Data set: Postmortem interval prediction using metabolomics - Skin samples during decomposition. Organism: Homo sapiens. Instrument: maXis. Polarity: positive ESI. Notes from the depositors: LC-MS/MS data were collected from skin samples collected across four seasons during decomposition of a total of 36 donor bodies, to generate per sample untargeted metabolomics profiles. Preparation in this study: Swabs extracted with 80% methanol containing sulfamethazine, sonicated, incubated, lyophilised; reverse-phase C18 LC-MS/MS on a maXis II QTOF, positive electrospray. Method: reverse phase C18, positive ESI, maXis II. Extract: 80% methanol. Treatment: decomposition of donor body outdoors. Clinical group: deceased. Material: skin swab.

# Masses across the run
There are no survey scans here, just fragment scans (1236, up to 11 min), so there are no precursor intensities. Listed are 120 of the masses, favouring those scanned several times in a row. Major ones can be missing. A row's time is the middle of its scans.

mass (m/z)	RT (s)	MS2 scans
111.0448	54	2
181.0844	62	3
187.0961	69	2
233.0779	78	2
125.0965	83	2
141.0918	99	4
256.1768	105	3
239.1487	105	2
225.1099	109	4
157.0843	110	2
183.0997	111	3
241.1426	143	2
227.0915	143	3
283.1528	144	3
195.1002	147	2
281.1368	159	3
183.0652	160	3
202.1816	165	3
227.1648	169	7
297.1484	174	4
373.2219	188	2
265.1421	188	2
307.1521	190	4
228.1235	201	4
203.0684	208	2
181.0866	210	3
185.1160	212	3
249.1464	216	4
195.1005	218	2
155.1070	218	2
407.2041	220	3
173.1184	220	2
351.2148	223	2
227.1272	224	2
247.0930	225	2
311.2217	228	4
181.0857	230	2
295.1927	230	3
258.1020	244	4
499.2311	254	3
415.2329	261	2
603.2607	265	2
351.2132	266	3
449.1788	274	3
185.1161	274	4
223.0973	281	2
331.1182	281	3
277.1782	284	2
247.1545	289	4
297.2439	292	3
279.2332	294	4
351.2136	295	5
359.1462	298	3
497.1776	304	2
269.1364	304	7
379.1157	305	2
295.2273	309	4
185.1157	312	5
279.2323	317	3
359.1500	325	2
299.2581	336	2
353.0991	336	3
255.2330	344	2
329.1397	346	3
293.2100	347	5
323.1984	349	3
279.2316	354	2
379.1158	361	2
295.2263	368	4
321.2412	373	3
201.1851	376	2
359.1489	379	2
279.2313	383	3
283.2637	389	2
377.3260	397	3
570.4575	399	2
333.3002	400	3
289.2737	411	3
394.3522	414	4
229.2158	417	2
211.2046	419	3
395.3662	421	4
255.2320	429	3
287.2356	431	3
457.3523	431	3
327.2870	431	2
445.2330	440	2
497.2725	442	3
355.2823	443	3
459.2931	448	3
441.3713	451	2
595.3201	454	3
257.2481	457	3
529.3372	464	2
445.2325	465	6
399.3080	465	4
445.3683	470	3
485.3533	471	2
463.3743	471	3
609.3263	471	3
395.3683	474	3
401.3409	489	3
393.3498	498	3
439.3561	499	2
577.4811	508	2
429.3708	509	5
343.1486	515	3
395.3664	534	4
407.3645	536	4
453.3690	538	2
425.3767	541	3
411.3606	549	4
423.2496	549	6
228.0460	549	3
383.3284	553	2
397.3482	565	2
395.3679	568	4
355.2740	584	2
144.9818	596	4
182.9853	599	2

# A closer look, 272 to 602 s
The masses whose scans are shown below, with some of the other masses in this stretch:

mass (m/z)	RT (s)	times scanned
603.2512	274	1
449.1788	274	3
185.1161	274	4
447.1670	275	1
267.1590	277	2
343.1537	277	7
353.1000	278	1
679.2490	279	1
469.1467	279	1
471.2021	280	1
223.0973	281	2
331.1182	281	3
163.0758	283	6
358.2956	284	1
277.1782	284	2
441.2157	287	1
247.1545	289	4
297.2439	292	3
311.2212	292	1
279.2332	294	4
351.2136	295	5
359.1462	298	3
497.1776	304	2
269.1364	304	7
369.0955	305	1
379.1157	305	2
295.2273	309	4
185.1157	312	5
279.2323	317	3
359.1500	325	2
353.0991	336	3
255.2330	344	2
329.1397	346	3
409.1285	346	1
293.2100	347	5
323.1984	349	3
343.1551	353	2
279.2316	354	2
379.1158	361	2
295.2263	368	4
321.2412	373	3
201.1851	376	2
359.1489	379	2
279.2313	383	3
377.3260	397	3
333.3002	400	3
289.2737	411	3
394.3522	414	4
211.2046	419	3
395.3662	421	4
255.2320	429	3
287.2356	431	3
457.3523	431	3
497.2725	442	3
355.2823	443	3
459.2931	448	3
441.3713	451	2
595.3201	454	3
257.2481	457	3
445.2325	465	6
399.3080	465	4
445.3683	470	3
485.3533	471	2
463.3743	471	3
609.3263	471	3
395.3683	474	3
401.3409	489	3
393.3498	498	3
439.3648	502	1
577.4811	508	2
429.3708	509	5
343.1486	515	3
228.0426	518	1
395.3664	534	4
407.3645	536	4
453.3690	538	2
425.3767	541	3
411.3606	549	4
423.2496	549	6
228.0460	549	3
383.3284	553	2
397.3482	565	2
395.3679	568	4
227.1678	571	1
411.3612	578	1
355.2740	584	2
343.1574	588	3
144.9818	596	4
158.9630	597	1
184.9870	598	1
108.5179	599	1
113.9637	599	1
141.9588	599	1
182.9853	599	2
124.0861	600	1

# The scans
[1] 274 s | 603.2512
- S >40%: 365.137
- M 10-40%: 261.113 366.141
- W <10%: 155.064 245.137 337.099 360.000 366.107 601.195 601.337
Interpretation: Tentative formulas, best first: C28H40N2NaO11+, score 0.10.

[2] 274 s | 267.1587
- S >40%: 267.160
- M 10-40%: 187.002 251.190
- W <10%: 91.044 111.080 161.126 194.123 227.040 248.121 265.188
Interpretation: Ion formula C15H23O4+; adduct and structure open. A better scan would help confirm this.

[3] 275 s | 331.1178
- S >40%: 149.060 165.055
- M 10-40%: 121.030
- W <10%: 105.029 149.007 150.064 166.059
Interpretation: Likely formula C18H18O6 ([M+H]+, ion C18H19O6+). A better scan would help confirm this. Confidence 0.92.
Ranked candidates for C18H18O6 [M+H]+: O=C(OCCOCCOC(=O)c1ccc(O)cc1)c1ccccc1 (in silico) (0.07) | O=C(OCCOCCOC(=O)c1ccccc1O)c1ccccc1 (in silico) (0.04) | none of these (0.89)
Annotated peaks: 165.055: C9H9O3+ | 149.060: C9H9O2+ | 121.030: C7H5O2+

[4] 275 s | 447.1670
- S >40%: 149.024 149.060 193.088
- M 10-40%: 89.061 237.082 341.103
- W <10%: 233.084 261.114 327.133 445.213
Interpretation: Fragments with one fitting formula: 89.061 C4H9O2+. Tentative formulas, best first: C22H28N2O6P+, score 0.09.

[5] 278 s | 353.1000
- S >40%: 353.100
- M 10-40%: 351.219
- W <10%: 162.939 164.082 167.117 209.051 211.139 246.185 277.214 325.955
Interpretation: Appears at about the same time as scan 3, and the two masses fit one molecule, C18H18O6, as [M+H]+ there and [M+Na]+ here. So this ion is probably C18H18NaO6+.

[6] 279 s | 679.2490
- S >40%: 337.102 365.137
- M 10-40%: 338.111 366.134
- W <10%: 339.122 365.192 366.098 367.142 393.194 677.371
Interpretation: Tentative formulas, best first: C40H39O10+, score 0.15.

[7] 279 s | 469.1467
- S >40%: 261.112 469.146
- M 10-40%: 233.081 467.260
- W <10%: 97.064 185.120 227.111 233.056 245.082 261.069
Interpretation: Tentative composition C23H26NaO9+. Another ion of the same compound would help confirm this. Confidence 0.64.
Annotated peaks: 469.146: C23H26NaO9+ precursor | 245.082: C14H13O4+ | 233.056: C14H10NaO2+ | 227.111: C8H19O7+

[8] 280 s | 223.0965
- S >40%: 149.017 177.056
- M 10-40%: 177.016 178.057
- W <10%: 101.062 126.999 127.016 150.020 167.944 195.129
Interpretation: Likely Diethyl phthalate, CCOC(=O)c1ccccc1C(=O)OCC (C12H14O4, [M+H]+). A better scan would help confirm this. Confidence 0.71.
Ranked candidates for C12H14O4 [M+H]+: Diethyl phthalate, CCOC(=O)c1ccccc1C(=O)OCC (0.71) | 3,3-diethoxy-2-benzofuran-1-one, CCOC1(OCC)OC(=O)c2ccccc21 (0.05) | none of these (0.24)
Annotated peaks: 177.056: C10H9O3+

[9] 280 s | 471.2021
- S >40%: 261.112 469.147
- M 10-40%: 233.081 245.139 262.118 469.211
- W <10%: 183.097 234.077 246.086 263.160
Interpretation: Tentative composition C24H32NaO8+. A better scan would help confirm this. Confidence 0.67.
Annotated peaks: 263.160: C14H24NaO3+ | 245.139: C12H21O5+

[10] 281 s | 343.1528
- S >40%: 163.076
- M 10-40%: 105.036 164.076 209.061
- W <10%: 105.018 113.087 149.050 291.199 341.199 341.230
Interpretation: Likely Di(propylene glycol) dibenzoate, CC(COCC(C)OC(=O)c1ccccc1)OC(=O)c1ccccc1 (C20H22O5, [M+H]+). Confidence 0.79.
Ranked candidates for C20H22O5 [M+H]+: Di(propylene glycol) dibenzoate, CC(COCC(C)OC(=O)c1ccccc1)OC(=O)c1ccccc1 (0.79) | 2-(2-benzoyloxypropoxy)propyl benzoate, CC(COC(=O)c1ccccc1)OCC(C)OC(=O)c1ccccc1 (0.05) | none of these (0.16)
Annotated peaks: 209.061: C14H9O2+ | 163.076: C10H11O2+ (piece *CC(C)OC(=O)c1ccccc1) | 105.018: C3H5O4+

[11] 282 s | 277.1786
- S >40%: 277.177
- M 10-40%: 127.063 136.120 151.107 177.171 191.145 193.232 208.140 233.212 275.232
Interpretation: Tentative composition C15H26NaO3+. A better scan would help confirm this. Some main peaks are unassigned, so the spectrum may be mixed.

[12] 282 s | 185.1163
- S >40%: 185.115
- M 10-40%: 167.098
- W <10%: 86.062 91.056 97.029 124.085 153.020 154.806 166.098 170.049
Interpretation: Tentative composition C10H17O3+. A better scan would help confirm this.

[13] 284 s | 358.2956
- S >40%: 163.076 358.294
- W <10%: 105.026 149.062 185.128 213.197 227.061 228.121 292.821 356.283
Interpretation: Tentative formulas, best first: C20H40NO4+, score 0.18.

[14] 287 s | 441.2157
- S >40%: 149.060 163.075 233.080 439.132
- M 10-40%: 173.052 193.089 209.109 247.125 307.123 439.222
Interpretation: Not annotated.

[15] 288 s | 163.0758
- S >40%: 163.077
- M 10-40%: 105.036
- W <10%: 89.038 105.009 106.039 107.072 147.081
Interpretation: Ion formula C10H11O2+; adduct and structure open. A better scan would help confirm this.

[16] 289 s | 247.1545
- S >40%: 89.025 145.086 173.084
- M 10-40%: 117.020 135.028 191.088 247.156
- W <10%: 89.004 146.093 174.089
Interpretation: Ion formula C12H23O5+; adduct and structure open. A better scan would help confirm this.

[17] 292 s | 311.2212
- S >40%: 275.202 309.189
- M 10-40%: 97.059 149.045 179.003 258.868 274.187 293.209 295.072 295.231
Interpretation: Tentative composition C18H31O4+. Some main peaks are unassigned, so the spectrum may be mixed.

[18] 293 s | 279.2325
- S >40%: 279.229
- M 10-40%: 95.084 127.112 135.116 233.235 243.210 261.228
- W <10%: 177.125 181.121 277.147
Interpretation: Ion formula C18H31O2+; adduct and structure open. A better scan would help confirm this.

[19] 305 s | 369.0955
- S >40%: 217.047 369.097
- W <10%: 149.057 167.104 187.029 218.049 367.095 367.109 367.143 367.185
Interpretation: Tentative formulas, best first: C15H17N2O9+, score 0.09.

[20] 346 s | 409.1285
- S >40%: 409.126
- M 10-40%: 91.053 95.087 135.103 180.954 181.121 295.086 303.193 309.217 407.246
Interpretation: Fragments with one fitting formula: 95.087 C7H11+.

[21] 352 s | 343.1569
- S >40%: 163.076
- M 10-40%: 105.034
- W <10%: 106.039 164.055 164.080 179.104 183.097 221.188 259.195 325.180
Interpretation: [M+H]+ of C20H22O5; best candidate, uncertain: Di(propylene glycol) dibenzoate, CC(COCC(C)OC(=O)c1ccccc1)OC(=O)c1ccccc1. A better scan would help confirm this. Confidence 0.53.
Ranked candidates for C20H22O5 [M+H]+: Di(propylene glycol) dibenzoate, CC(COCC(C)OC(=O)c1ccccc1)OC(=O)c1ccccc1 (0.53) | 2-(2-benzoyloxypropoxy)propyl benzoate, CC(COC(=O)c1ccccc1)OCC(C)OC(=O)c1ccccc1 (0.04) | none of these (0.43)
Annotated peaks: 163.076: C10H11O2+ | 105.034: C7H5O+

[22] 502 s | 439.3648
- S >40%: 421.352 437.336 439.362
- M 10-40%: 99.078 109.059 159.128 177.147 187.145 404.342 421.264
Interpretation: Unassigned.

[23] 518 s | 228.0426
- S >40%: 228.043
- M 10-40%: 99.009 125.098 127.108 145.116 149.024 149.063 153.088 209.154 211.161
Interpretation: Fragments with one fitting formula: 99.009 C4H3O3+.

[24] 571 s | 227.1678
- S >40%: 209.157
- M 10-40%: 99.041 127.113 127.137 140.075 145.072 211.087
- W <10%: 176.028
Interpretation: Losses from the precursor: H2O to 209.157. Fragments with one fitting formula: 127.113 C8H15O+.

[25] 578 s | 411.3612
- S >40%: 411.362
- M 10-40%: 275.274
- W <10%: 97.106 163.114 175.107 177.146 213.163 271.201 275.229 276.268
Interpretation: Tentative composition C29H47O+. A better scan would help confirm this.

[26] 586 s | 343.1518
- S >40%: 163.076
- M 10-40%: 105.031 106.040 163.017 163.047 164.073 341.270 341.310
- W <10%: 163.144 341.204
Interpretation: Likely Di(propylene glycol) dibenzoate, CC(COCC(C)OC(=O)c1ccccc1)OC(=O)c1ccccc1 (C20H22O5, [M+H]+). Confidence 0.74.
Ranked candidates for C20H22O5 [M+H]+: Di(propylene glycol) dibenzoate, CC(COCC(C)OC(=O)c1ccccc1)OC(=O)c1ccccc1 (0.74) | 3-(3-benzoyloxypropoxy)propyl benzoate, O=C(OCCCOCCCOC(=O)c1ccccc1)c1ccccc1 (0.07) | 2-(2-benzoyloxypropoxy)propyl benzoate, CC(COC(=O)c1ccccc1)OCC(C)OC(=O)c1ccccc1 (0.06) | none of these (0.13)
Annotated peaks: 163.076: C10H11O2+ (piece *CC(C)OC(=O)c1ccccc1)

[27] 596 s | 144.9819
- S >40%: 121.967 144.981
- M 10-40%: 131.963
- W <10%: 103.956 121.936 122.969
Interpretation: Reads as inorganic or metal-containing ion. Confidence 0.80.

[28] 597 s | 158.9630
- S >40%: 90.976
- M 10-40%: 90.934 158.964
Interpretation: Reads as salt cluster ion. A better scan would help confirm this. Confidence 0.95.

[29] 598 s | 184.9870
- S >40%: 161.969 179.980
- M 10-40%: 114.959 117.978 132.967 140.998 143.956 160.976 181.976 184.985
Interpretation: Reads as inorganic or metal-containing ion. A better scan would help confirm this. Confidence 0.78.

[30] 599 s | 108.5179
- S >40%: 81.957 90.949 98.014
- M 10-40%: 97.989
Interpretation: Reads as inorganic or metal-containing ion. A better scan would help confirm this. Confidence 0.78.

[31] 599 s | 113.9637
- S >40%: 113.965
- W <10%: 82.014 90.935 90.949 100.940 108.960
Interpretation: Probably not a sample metabolite as such: iron adduct ion, FeC2H4NO+. A better scan would help confirm this. Confidence 0.95.

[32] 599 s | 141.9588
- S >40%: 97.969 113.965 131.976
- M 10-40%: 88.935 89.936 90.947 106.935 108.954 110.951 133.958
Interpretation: Reads as inorganic or metal-containing ion. Confidence 0.80.

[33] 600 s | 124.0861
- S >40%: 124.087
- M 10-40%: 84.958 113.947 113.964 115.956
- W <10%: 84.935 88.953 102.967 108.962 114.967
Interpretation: Tentative composition C6H10N3+. A better scan would help confirm this.

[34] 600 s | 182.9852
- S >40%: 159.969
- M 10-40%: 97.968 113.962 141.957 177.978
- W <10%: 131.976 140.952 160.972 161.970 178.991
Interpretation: Reads as inorganic or metal-containing ion. Confidence 0.80.

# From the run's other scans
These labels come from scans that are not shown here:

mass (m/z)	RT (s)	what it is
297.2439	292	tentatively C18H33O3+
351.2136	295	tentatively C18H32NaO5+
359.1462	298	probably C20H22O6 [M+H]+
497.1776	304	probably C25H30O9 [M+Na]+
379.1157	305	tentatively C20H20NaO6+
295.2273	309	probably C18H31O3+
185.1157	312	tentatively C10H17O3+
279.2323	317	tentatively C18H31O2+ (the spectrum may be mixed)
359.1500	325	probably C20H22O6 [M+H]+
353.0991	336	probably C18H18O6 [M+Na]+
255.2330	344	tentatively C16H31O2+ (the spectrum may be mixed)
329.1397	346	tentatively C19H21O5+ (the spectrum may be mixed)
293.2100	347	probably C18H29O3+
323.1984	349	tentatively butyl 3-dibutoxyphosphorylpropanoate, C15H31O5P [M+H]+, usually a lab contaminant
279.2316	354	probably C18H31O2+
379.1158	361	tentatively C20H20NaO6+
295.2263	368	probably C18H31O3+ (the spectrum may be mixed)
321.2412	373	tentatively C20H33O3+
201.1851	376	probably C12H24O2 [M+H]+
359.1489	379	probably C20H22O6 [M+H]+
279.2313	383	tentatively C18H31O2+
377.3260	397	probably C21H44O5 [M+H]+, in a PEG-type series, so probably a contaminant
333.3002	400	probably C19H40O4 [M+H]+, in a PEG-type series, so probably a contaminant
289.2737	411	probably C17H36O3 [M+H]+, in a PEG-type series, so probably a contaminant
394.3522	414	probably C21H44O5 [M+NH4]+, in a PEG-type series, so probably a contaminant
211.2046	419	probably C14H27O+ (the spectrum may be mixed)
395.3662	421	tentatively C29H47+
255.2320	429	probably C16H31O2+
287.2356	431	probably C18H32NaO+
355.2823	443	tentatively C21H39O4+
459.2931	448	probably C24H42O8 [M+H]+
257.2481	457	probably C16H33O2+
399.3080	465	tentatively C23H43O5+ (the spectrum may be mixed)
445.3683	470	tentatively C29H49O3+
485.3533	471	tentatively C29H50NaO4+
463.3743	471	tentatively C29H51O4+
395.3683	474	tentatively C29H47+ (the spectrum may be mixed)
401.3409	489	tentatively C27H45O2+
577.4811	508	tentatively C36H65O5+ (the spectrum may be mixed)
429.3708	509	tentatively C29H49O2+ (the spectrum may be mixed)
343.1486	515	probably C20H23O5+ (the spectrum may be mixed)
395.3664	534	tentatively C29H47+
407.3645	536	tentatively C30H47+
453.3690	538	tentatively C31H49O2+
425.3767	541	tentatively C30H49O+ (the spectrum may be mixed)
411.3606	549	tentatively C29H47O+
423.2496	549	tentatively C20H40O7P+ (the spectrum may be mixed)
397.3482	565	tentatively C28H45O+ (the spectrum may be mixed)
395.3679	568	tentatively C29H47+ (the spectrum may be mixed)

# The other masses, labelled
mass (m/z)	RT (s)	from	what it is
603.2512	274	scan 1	unassigned
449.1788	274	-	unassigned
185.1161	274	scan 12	tentatively C10H17O3+
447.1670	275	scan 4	unassigned
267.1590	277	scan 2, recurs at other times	probably C15H23O4+ (perhaps background, or a peak's tail)
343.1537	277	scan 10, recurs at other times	likely Di(propylene glycol) dibenzoate, C20H22O5 [M+H]+, usually a lab contaminant (perhaps background, or a peak's tail)
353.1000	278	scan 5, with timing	probably [M+Na]+ of the molecule that gives 331.1182 (C18H18O6)
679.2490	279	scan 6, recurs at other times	unassigned (perhaps background, or a peak's tail)
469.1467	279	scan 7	tentatively C23H26NaO9+
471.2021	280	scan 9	tentatively C24H32NaO8+
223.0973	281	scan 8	likely Diethyl phthalate, C12H14O4 [M+H]+, usually a lab contaminant
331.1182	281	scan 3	probably C18H18O6 [M+H]+
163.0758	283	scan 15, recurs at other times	probably C10H11O2+ (perhaps background, or a peak's tail)
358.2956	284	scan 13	unassigned
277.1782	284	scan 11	tentatively C15H26NaO3+ (the spectrum may be mixed)
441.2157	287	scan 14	unassigned
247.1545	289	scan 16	probably C12H23O5+
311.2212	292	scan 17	tentatively C18H31O4+ (the spectrum may be mixed)
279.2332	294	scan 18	probably C18H31O2+
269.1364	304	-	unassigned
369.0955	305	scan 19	unassigned
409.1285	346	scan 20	unassigned
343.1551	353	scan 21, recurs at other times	tentatively Di(propylene glycol) dibenzoate, C20H22O5 [M+H]+, usually a lab contaminant (perhaps background, or a peak's tail)
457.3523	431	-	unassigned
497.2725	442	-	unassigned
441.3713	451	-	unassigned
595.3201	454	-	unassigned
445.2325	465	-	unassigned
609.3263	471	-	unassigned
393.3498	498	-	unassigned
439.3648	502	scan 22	unassigned
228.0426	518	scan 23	unassigned
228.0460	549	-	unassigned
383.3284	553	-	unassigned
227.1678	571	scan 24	unassigned
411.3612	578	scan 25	tentatively C29H47O+
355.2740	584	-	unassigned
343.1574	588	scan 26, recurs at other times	likely Di(propylene glycol) dibenzoate, C20H22O5 [M+H]+, usually a lab contaminant (perhaps background, or a peak's tail)
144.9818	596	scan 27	probably an inorganic or metal-containing ion
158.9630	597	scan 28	probably a salt cluster ion
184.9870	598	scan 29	probably an inorganic or metal-containing ion
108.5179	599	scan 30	probably an inorganic or metal-containing ion
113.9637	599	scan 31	probably an iron adduct ion
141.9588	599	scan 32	probably an inorganic or metal-containing ion
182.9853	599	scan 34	probably an inorganic or metal-containing ion
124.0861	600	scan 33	tentatively C6H10N3+

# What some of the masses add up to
- At 281 s, 2 masses probably come from one molecule, C18H18O6: 331.1182 [M+H]+ and 353.1000 [M+Na]+.